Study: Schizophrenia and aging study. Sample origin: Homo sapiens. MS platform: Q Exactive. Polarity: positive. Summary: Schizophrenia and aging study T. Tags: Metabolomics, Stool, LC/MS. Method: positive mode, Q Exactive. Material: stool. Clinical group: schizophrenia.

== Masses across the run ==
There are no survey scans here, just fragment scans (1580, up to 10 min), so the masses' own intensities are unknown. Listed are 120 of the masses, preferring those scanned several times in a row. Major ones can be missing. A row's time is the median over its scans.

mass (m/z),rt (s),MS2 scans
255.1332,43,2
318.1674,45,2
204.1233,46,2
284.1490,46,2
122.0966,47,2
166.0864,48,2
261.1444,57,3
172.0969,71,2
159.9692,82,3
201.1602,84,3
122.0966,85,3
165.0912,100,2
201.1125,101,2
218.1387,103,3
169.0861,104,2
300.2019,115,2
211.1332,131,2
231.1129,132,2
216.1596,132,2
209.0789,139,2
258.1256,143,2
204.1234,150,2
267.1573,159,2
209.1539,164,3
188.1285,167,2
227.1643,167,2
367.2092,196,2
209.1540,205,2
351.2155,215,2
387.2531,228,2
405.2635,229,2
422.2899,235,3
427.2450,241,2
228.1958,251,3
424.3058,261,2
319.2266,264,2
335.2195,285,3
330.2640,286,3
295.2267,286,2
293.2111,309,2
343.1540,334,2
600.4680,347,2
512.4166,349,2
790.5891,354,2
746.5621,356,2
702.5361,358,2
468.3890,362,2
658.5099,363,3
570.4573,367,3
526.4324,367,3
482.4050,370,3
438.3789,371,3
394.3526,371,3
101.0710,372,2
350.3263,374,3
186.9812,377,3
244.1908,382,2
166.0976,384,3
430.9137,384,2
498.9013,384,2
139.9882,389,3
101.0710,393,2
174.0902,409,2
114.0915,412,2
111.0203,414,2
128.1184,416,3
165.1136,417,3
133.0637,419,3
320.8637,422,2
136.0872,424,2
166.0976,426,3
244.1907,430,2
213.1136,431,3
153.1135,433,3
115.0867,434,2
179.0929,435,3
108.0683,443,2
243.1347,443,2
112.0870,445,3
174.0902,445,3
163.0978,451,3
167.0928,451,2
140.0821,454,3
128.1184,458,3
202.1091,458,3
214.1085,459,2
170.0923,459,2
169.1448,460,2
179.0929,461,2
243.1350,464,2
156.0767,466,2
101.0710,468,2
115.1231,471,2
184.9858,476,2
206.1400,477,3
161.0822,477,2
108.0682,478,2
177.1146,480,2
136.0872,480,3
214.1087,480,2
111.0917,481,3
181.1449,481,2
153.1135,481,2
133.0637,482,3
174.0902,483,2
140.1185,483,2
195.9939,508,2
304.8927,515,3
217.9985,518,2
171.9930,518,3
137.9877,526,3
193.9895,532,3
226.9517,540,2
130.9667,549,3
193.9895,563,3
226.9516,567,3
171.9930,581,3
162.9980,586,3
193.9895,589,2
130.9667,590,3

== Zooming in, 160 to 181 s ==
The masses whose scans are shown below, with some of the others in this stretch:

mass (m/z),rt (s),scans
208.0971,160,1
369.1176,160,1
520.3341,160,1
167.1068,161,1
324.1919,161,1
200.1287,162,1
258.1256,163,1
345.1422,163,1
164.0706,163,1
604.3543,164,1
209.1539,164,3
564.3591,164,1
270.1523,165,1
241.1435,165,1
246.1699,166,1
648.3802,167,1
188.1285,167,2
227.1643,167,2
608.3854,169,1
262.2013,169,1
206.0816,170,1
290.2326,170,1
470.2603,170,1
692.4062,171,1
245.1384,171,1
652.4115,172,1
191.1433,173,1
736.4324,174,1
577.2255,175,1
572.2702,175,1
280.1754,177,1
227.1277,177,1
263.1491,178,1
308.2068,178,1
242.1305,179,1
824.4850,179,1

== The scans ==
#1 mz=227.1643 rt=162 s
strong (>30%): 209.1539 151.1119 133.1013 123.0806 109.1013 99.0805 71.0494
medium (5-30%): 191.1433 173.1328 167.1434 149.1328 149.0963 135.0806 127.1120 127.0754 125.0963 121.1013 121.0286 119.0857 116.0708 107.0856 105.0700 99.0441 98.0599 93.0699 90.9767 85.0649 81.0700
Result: C13H23O3+; most likely C13H22O3 as [M+H]+. No structure assigned.
Peak assignments: m/z 209.1539 C13H21O2+ | m/z 191.1433 C13H19O+ | m/z 173.1328 C13H17+ | m/z 167.1434 C11H19O+ | m/z 151.1119 C10H15O+ | m/z 149.1328 C11H17+ | m/z 149.0963 C10H13O+ | m/z 133.1013 C10H13+ | m/z 127.1120 C8H15O+ | m/z 127.0754 C7H11O2+ | m/z 125.0963 C8H13O+ | m/z 123.0806 C8H11O+ | m/z 121.1013 C9H13+ | m/z 119.0857 C9H11+ | m/z 109.1013 C8H13+ | m/z 107.0856 C8H11+ | m/z 105.0700 C8H9+ | m/z 99.0805 C6H11O+ | m/z 99.0441 C5H7O2+ | m/z 93.0699 C7H9+ | m/z 85.0649 C5H9O+ | m/z 81.0700 C6H9+ | m/z 71.0494 C4H7O+

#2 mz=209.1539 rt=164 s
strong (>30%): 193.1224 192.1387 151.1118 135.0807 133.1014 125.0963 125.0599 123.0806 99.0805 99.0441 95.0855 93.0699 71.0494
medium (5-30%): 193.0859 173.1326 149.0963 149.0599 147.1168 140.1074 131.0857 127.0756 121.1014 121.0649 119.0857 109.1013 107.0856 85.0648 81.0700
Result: Comes out with scan 1, and the two masses fit one molecule, C13H22O3, as [M+H]+ there and [M+H-H2O]+ here. That would make the ion C13H21O2+.
Peak assignments: m/z 193.1224 C12H17O2+ | m/z 173.1326 C13H17+ | m/z 151.1118 C10H15O+ | m/z 149.0963 C10H13O+ | m/z 147.1168 C11H15+ | m/z 135.0807 C9H11O+ | m/z 133.1014 C10H13+ | m/z 131.0857 C10H11+ | m/z 127.0756 C7H11O2+ | m/z 125.0963 C8H13O+ | m/z 125.0599 C7H9O2+ | m/z 123.0806 C8H11O+ | m/z 121.1014 C9H13+ | m/z 121.0649 C8H9O+ | m/z 119.0857 C9H11+ | m/z 109.1013 C8H13+ | m/z 107.0856 C8H11+ | m/z 99.0805 C6H11O+ | m/z 99.0441 C5H7O2+ | m/z 95.0855 C7H11+ | m/z 93.0699 C7H9+ | m/z 85.0648 C5H9O+ | m/z 81.0700 C6H9+ | m/z 71.0494 C4H7O+

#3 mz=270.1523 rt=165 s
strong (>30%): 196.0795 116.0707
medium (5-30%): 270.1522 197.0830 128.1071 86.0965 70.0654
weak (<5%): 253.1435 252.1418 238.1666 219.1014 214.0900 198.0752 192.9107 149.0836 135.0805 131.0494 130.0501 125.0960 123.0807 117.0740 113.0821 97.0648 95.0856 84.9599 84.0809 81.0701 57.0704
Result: C14H24NO2S+; most likely C14H23NO2S as [M+H]+. No structure assigned.
Candidates for C14H23NO2S [M+H]+, with the chance of each: 0.13 CSc1cc(C(O)C(C)NC(C)(C)C)ccc1O (in silico) | 0.87 not listed
Peak assignments: m/z 270.1522 precursor | m/z 252.1418 C14H22NOS+ | m/z 196.0795 C10H14NOS+ | m/z 128.1071 C7H14NO+ | m/z 116.0707 C5H10NO2+ | m/z 86.0965 C5H12N+ | m/z 70.0654 C4H8N+

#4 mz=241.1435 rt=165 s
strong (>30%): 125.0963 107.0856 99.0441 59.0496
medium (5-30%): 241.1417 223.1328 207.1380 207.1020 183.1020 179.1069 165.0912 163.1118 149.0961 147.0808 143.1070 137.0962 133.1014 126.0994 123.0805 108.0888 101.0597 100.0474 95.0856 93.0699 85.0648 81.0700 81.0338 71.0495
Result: C13H21O4+; most likely C13H20O4 as [M+H]+. No structure assigned.
Candidates for C13H20O4 [M+H]+, with the chance of each: 0.13 6,6-dimethylundecane-2,5,7,10-tetrone, CC(=O)CCC(=O)C(C)(C)C(=O)CCC(C)=O (in silico) | 0.08 tridecane-2,5,9,12-tetrone, CC(=O)CCC(=O)CCCC(=O)CCC(C)=O | 0.03 CC12CCC3(OO1)C(C)(C)CCC(=O)C3(C)O2 | 0.76 not listed
Peak assignments: m/z 241.1417 precursor | m/z 223.1328 C13H19O3+ | m/z 207.1020 C12H15O3+ | m/z 183.1020 C10H15O3+ | m/z 179.1069 C11H15O2+ | m/z 165.0912 C10H13O2+ | m/z 163.1118 C11H15O+ | m/z 149.0961 C10H13O+ | m/z 147.0808 C10H11O+ | m/z 143.1070 C8H15O2+ | m/z 137.0962 C9H13O+ | m/z 133.1014 C10H13+ | m/z 125.0963 C8H13O+ | m/z 123.0805 C8H11O+ | m/z 107.0856 C8H11+ | m/z 101.0597 C5H9O2+ | m/z 99.0441 C5H7O2+ | m/z 95.0856 C7H11+ | m/z 93.0699 C7H9+ | m/z 85.0648 C5H9O+ | m/z 81.0700 C6H9+ | m/z 81.0338 C5H5O+ | m/z 71.0495 C4H7O+ | m/z 59.0496 C3H7O+

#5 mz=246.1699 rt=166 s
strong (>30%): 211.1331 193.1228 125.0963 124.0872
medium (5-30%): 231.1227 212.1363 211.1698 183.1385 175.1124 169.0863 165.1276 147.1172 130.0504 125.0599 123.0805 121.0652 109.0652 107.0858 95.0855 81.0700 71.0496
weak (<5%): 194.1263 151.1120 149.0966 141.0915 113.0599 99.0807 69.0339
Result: C12H24NO4+; most likely C12H20O4 as [M+NH4]+. No structure assigned.
Peak assignments: m/z 211.1331 C12H19O3+ | m/z 193.1228 C12H17O2+ | m/z 183.1385 C11H19O2+ | m/z 175.1124 C12H15O+ | m/z 169.0863 C9H13O3+ | m/z 165.1276 C11H17O+ | m/z 151.1120 C10H15O+ | m/z 149.0966 C10H13O+ | m/z 147.1172 C11H15+ | m/z 141.0915 C8H13O2+ | m/z 125.0963 C8H13O+ | m/z 125.0599 C7H9O2+ | m/z 123.0805 C8H11O+ | m/z 121.0652 C8H9O+ | m/z 113.0599 C6H9O2+ | m/z 109.0652 C7H9O+ | m/z 107.0858 C8H11+ | m/z 99.0807 C6H11O+ | m/z 95.0855 C7H11+ | m/z 81.0700 C6H9+ | m/z 71.0496 C4H7O+ | m/z 69.0339 C4H5O+

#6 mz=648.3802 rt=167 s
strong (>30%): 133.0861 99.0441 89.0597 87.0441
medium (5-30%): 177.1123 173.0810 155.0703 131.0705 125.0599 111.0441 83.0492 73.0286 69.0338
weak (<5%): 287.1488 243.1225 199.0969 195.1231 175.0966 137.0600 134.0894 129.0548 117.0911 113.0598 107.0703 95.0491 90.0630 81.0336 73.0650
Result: C28H58NO15+; most likely C28H54O15 as [M+NH4]+. No structure assigned.
Candidates for C28H54O15 [M+NH4]+, with the chance of each: 0.14 OCCOCCOCCOCCOCCOCCOC1COC2C(OCCOCCOCCOCCOCCO)COC12 (in silico) | 0.86 not listed
Peak assignments: m/z 177.1123 C8H17O4+ | m/z 173.0810 C8H13O4+ | m/z 155.0703 C8H11O3+ | m/z 133.0861 C6H13O3+ | m/z 131.0705 C6H11O3+ | m/z 125.0599 C7H9O2+ | m/z 111.0441 C6H7O2+ | m/z 99.0441 C5H7O2+ | m/z 89.0597 C4H9O2+ | m/z 87.0441 C4H7O2+ | m/z 83.0492 C5H7O+ | m/z 73.0286 C3H5O2+ | m/z 69.0338 C4H5O+

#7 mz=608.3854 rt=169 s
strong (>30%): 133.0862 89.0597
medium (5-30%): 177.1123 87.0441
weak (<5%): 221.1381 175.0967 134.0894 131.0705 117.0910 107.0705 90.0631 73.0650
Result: C26H54O14, [M+NH4]+: HO-PEG13-OH or an isomer (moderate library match). OCCOCCOCCOCCOCCOCCOCCOCCOCCOCCOCCOCCOCCO.
Peak assignments: m/z 221.1381 C10H21O5+ | m/z 177.1123 C8H17O4+ | m/z 133.0862 C6H13O3+ | m/z 117.0910 C6H13O2+ | m/z 89.0597 C4H9O2+ | m/z 87.0441 C4H7O2+ | m/z 73.0650 C4H9O+

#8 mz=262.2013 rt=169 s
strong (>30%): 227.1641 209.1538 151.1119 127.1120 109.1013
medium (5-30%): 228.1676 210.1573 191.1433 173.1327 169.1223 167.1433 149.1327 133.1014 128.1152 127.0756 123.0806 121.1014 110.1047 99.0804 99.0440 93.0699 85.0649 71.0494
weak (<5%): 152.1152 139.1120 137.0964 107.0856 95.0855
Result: C13H28NO4+; most likely C13H24O4 as [M+NH4]+. No structure assigned.
Candidates for C13H24O4 [M+NH4]+, with the chance of each: 0.11 CC(=O)CCC(O)C1(C)CCC(C(C)(C)O)O1 | 0.89 not listed
Peak assignments: m/z 227.1641 C13H23O3+ | m/z 209.1538 C13H21O2+ | m/z 191.1433 C13H19O+ | m/z 173.1327 C13H17+ | m/z 169.1223 C10H17O2+ | m/z 167.1433 C11H19O+ | m/z 151.1119 C10H15O+ | m/z 149.1327 C11H17+ | m/z 137.0964 C9H13O+ | m/z 133.1014 C10H13+ | m/z 127.1120 C8H15O+ | m/z 127.0756 C7H11O2+ | m/z 123.0806 C8H11O+ | m/z 121.1014 C9H13+ | m/z 109.1013 C8H13+ | m/z 107.0856 C8H11+ | m/z 99.0804 C6H11O+ | m/z 99.0440 C5H7O2+ | m/z 95.0855 C7H11+ | m/z 93.0699 C7H9+ | m/z 85.0649 C5H9O+ | m/z 71.0494 C4H7O+

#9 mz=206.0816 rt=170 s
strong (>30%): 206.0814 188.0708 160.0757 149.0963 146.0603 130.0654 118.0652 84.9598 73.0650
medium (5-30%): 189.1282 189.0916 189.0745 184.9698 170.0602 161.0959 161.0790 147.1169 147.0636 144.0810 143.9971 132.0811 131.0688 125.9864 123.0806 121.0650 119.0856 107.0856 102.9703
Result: [M+H]+ of C11H11NO3. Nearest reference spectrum Indolelactic acid, O=C(O)C(O)Cc1c[nH]c2ccccc12; the fit is partial, so an isomer is as likely. Belongs to Organoheterocyclic compounds > Indoles and derivatives.
Peak assignments: m/z 206.0814 precursor | m/z 188.0708 C11H10NO2+ | m/z 170.0602 C11H8NO+ | m/z 160.0757 C10H10NO+ | m/z 146.0603 C9H8NO+ | m/z 144.0810 C10H10N+ | m/z 132.0811 C9H10N+ | m/z 130.0654 C9H8N+ | m/z 118.0652 C8H8N+

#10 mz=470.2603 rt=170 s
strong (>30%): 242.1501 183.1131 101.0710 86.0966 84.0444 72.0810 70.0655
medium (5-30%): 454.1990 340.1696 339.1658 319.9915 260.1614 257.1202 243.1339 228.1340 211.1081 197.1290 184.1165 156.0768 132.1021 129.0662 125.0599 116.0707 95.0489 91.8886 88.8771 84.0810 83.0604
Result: C21H36N5O7+; most likely C21H35N5O7 as [M+H]+. No structure assigned. Likely class: Polypeptides.
Peak assignments: m/z 339.1658 C15H23N4O5+ | m/z 260.1614 C11H22N3O4+ | m/z 243.1339 C11H19N2O4+ | m/z 242.1501 C11H20N3O3+ | m/z 228.1340 C10H18N3O3+ | m/z 211.1081 C10H15N2O3+ | m/z 197.1290 C10H17N2O2+ | m/z 183.1131 C9H15N2O2+ | m/z 156.0768 C6H10N3O2+ | m/z 132.1021 C6H14NO2+ | m/z 129.0662 C5H9N2O2+ | m/z 125.0599 C7H9O2+ | m/z 116.0707 C5H10NO2+ | m/z 101.0710 C4H9N2O+ | m/z 95.0489 C6H7O+ | m/z 86.0966 C5H12N+ | m/z 84.0810 C5H10N+ | m/z 84.0444 C4H6NO+ | m/z 83.0604 C4H7N2+ | m/z 72.0810 C4H10N+ | m/z 70.0655 C4H8N+

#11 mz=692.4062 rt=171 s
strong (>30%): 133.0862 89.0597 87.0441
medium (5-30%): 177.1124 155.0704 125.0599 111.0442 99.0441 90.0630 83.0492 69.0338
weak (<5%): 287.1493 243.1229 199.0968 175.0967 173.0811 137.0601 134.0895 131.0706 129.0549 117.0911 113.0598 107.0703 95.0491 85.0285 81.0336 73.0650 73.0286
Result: C30H62NO16+; most likely C30H58O16 as [M+NH4]+. No structure assigned.
Peak assignments: m/z 177.1124 C8H17O4+ | m/z 173.0811 C8H13O4+ | m/z 155.0704 C8H11O3+ | m/z 133.0862 C6H13O3+ | m/z 125.0599 C7H9O2+ | m/z 111.0442 C6H7O2+ | m/z 99.0441 C5H7O2+ | m/z 89.0597 C4H9O2+ | m/z 87.0441 C4H7O2+ | m/z 83.0492 C5H7O+ | m/z 73.0286 C3H5O2+ | m/z 69.0338 C4H5O+

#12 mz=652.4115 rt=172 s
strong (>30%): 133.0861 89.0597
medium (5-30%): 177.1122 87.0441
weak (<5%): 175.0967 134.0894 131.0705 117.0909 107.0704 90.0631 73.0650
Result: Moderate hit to HO-PEG14-OH, O(CCOCCOCCO)CCOCCOCCOCCOCCOCCOCCOCCOCCOCCOCCO; C28H58O15 as [M+NH4]+. The formula is firmer than the structure.
Peak assignments: m/z 177.1122 C8H17O4+ | m/z 175.0967 C8H15O4+ | m/z 133.0861 C6H13O3+ | m/z 131.0705 C6H11O3+ | m/z 117.0909 C6H13O2+ | m/z 89.0597 C4H9O2+ | m/z 87.0441 C4H7O2+ | m/z 73.0650 C4H9O+

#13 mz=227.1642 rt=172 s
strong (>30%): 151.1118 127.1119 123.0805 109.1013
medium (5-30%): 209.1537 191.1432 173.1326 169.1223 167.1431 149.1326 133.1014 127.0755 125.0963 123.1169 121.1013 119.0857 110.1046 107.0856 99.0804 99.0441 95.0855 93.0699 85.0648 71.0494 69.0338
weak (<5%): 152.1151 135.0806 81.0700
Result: Appears at about the same time as scan 8, and together they fit one molecule, C13H24O4, as [M+NH4]+ there and [M+H-H2O]+ here. So this ion is probably C13H23O3+.
Peak assignments: m/z 209.1537 C13H21O2+ | m/z 191.1432 C13H19O+ | m/z 173.1326 C13H17+ | m/z 169.1223 C10H17O2+ | m/z 167.1431 C11H19O+ | m/z 151.1118 C10H15O+ | m/z 149.1326 C11H17+ | m/z 133.1014 C10H13+ | m/z 127.1119 C8H15O+ | m/z 127.0755 C7H11O2+ | m/z 125.0963 C8H13O+ | m/z 123.1169 C9H15+ | m/z 123.0805 C8H11O+ | m/z 121.1013 C9H13+ | m/z 119.0857 C9H11+ | m/z 109.1013 C8H13+ | m/z 107.0856 C8H11+ | m/z 99.0804 C6H11O+ | m/z 99.0441 C5H7O2+ | m/z 95.0855 C7H11+ | m/z 93.0699 C7H9+ | m/z 85.0648 C5H9O+ | m/z 81.0700 C6H9+ | m/z 71.0494 C4H7O+ | m/z 69.0338 C4H5O+

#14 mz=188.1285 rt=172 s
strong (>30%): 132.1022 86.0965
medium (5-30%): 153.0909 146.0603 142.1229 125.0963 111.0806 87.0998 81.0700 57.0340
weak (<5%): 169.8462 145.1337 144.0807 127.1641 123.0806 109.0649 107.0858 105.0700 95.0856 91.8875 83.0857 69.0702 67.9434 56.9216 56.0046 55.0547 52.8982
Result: C9H18NO3+; most likely C9H17NO3 as [M+H]+. No structure assigned. Likely class: Carboxylic acids and derivatives.
Candidates for C9H17NO3 [M+H]+, with the chance of each: 0.20 4-methyl-2-(propanoylamino)pentanoic acid, CCC(=O)NC(CC(C)C)C(=O)O | 0.80 not listed
Peak assignments: m/z 153.0909 C9H13O2+ | m/z 142.1229 C8H16NO+ | m/z 132.1022 C6H14NO2+ | m/z 125.0963 C8H13O+ | m/z 123.0806 C8H11O+ | m/z 111.0806 C7H11O+ | m/z 107.0858 C8H11+ | m/z 86.0965 C5H12N+ | m/z 81.0700 C6H9+ | m/z 69.0702 C5H9+ | m/z 57.0340 C3H5O+

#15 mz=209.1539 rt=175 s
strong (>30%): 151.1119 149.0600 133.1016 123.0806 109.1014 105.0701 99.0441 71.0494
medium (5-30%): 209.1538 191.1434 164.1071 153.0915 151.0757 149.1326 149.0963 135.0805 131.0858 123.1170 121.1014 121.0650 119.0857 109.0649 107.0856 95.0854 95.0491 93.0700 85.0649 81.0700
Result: This mass peaks at the same time as that of scan 1, and together they fit one molecule, C13H22O3, as [M+H]+ there and [M+H-H2O]+ here. The ion is then C13H21O2+.
Peak assignments: m/z 209.1538 precursor | m/z 191.1434 C13H19O+ | m/z 153.0915 C9H13O2+ | m/z 151.1119 C10H15O+ | m/z 151.0757 C9H11O2+ | m/z 149.1326 C11H17+ | m/z 149.0963 C10H13O+ | m/z 135.0805 C9H11O+ | m/z 133.1016 C10H13+ | m/z 131.0858 C10H11+ | m/z 123.1170 C9H15+ | m/z 123.0806 C8H11O+ | m/z 121.1014 C9H13+ | m/z 121.0650 C8H9O+ | m/z 119.0857 C9H11+ | m/z 109.1014 C8H13+ | m/z 109.0649 C7H9O+ | m/z 107.0856 C8H11+ | m/z 105.0701 C8H9+ | m/z 99.0441 C5H7O2+ | m/z 95.0854 C7H11+ | m/z 95.0491 C6H7O+ | m/z 93.0700 C7H9+ | m/z 85.0649 C5H9O+ | m/z 81.0700 C6H9+ | m/z 71.0494 C4H7O+

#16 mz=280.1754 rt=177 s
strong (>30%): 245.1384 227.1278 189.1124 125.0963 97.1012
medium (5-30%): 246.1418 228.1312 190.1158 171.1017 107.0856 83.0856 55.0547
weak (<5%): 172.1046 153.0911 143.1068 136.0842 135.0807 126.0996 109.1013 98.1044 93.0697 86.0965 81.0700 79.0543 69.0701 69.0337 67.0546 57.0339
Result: C12H26NO6+; most likely C12H22O6 as [M+NH4]+. No structure assigned.
Peak assignments: m/z 245.1384 C12H21O5+ | m/z 227.1278 C12H19O4+ | m/z 189.1124 C9H17O4+ | m/z 171.1017 C9H15O3+ | m/z 153.0911 C9H13O2+ | m/z 143.1068 C8H15O2+ | m/z 135.0807 C9H11O+ | m/z 125.0963 C8H13O+ | m/z 107.0856 C8H11+ | m/z 97.1012 C7H13+ | m/z 83.0856 C6H11+ | m/z 67.0546 C5H7+ | m/z 55.0547 C4H7+

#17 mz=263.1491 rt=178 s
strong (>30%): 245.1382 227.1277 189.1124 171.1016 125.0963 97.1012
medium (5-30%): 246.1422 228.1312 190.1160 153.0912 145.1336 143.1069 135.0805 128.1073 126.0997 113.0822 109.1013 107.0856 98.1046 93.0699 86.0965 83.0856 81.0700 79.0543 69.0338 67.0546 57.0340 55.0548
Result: Elutes with scan 16, and the two masses fit one molecule, C12H22O6, as [M+NH4]+ there and [M+H]+ here. Tentative: MG 9:1;O2 (C12H22O6, [M+H]+). Only the carbons, unsaturation and extra oxygens of the chain are known. Belongs to monoacylglycerol.
Peak assignments: m/z 245.1382 C12H21O5+ | m/z 227.1277 C12H19O4+ | m/z 189.1124 C9H17O4+ | m/z 171.1016 C9H15O3+ | m/z 153.0912 C9H13O2+ | m/z 143.1069 C8H15O2+ | m/z 135.0805 C9H11O+ | m/z 125.0963 C8H13O+ | m/z 109.1013 C8H13+ | m/z 107.0856 C8H11+ | m/z 97.1012 C7H13+ | m/z 93.0699 C7H9+ | m/z 83.0856 C6H11+ | m/z 81.0700 C6H9+ | m/z 79.0543 C6H7+ | m/z 69.0338 C4H5O+ | m/z 67.0546 C5H7+ | m/z 57.0340 C3H5O+ | m/z 55.0548 C4H7+

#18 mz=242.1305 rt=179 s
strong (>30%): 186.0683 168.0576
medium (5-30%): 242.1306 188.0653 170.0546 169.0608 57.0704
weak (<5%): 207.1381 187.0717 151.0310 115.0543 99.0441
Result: [M+H]+ of C13H20ClNO: threo-Dihydrobupropion, CC(NC(C)(C)C)C(O)c1cccc(Cl)c1. Likely class: Benzene and substituted derivatives.
Candidates for C13H20ClNO [M+H]+, with the chance of each: 0.96 threo-Dihydrobupropion, CC(NC(C)(C)C)C(O)c1cccc(Cl)c1 | 0.04 not listed
Peak assignments: m/z 242.1306 precursor | m/z 186.0683 C9H13ClNO+ | m/z 168.0576 C9H11ClN+ | m/z 57.0704 C4H9+

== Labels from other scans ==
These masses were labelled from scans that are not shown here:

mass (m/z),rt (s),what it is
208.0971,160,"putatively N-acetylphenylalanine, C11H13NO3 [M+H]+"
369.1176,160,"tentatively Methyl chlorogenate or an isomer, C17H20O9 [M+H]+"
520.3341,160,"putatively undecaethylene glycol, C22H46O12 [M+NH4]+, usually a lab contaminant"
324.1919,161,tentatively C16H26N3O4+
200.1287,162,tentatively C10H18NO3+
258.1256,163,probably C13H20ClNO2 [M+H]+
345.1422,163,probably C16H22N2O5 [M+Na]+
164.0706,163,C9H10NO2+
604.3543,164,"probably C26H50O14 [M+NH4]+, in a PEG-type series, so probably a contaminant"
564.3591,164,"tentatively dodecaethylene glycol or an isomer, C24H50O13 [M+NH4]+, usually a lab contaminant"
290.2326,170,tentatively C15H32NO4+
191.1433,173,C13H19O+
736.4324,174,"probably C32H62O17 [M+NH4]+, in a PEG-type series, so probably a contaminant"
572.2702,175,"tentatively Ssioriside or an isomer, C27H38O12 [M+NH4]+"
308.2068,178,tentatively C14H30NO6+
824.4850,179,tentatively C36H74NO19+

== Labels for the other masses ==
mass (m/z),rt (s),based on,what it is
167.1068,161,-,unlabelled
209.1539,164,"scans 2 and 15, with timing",probably [M+H-H2O]+ of the molecule that gives 227.1643 (C13H22O3)
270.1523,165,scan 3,probably C14H23NO2S [M+H]+
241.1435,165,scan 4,probably C13H20O4 [M+H]+
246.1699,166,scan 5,probably C12H20O4 [M+NH4]+
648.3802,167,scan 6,"probably C28H54O15 [M+NH4]+, in a PEG-type series, so probably a contaminant"
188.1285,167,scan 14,probably C9H17NO3 [M+H]+
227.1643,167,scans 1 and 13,probably C13H22O3 [M+H]+
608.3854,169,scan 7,"tentatively HO-PEG13-OH or an isomer, C26H54O14 [M+NH4]+, usually a lab contaminant"
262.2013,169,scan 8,probably C13H24O4 [M+NH4]+
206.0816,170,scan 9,"tentatively Indolelactic acid or an isomer, C11H11NO3 [M+H]+"
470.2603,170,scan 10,probably C21H35N5O7 [M+H]+
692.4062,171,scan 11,"probably C30H58O16 [M+NH4]+, in a PEG-type series, so probably a contaminant"
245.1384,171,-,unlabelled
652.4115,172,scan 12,"tentatively HO-PEG14-OH or an isomer, C28H58O15 [M+NH4]+, usually a lab contaminant"
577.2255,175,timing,probably [M+Na]+ of the molecule that gives 572.2702 (tentatively Ssioriside or an isomer)
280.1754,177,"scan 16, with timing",probably [M+NH4]+ of the molecule that gives 263.1491 (tentatively MG 9:1;O2 or an isomer)
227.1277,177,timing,probably [M+H-2H2O]+ of the molecule that gives 263.1491 (tentatively MG 9:1;O2 or an isomer)
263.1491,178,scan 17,"tentatively MG 9:1;O2 or an isomer, C12H22O6 [M+H]+"
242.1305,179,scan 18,"threo-Dihydrobupropion, C13H20ClNO [M+H]+"

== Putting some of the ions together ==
- At 167 s, 2 masses probably come from one molecule, C13H22O3: 227.1643 [M+H]+ and 209.1539 [M+H-H2O]+.
- At 175 s, 2 masses probably come from one molecule, tentatively Ssioriside or an isomer (C27H38O12): 572.2702 [M+NH4]+ and 577.2255 [M+Na]+.
- At 178 s, 3 masses probably come from one molecule, tentatively MG 9:1;O2 or an isomer (C12H22O6): 263.1491 [M+H]+, 280.1754 [M+NH4]+ and 227.1277 [M+H-2H2O]+.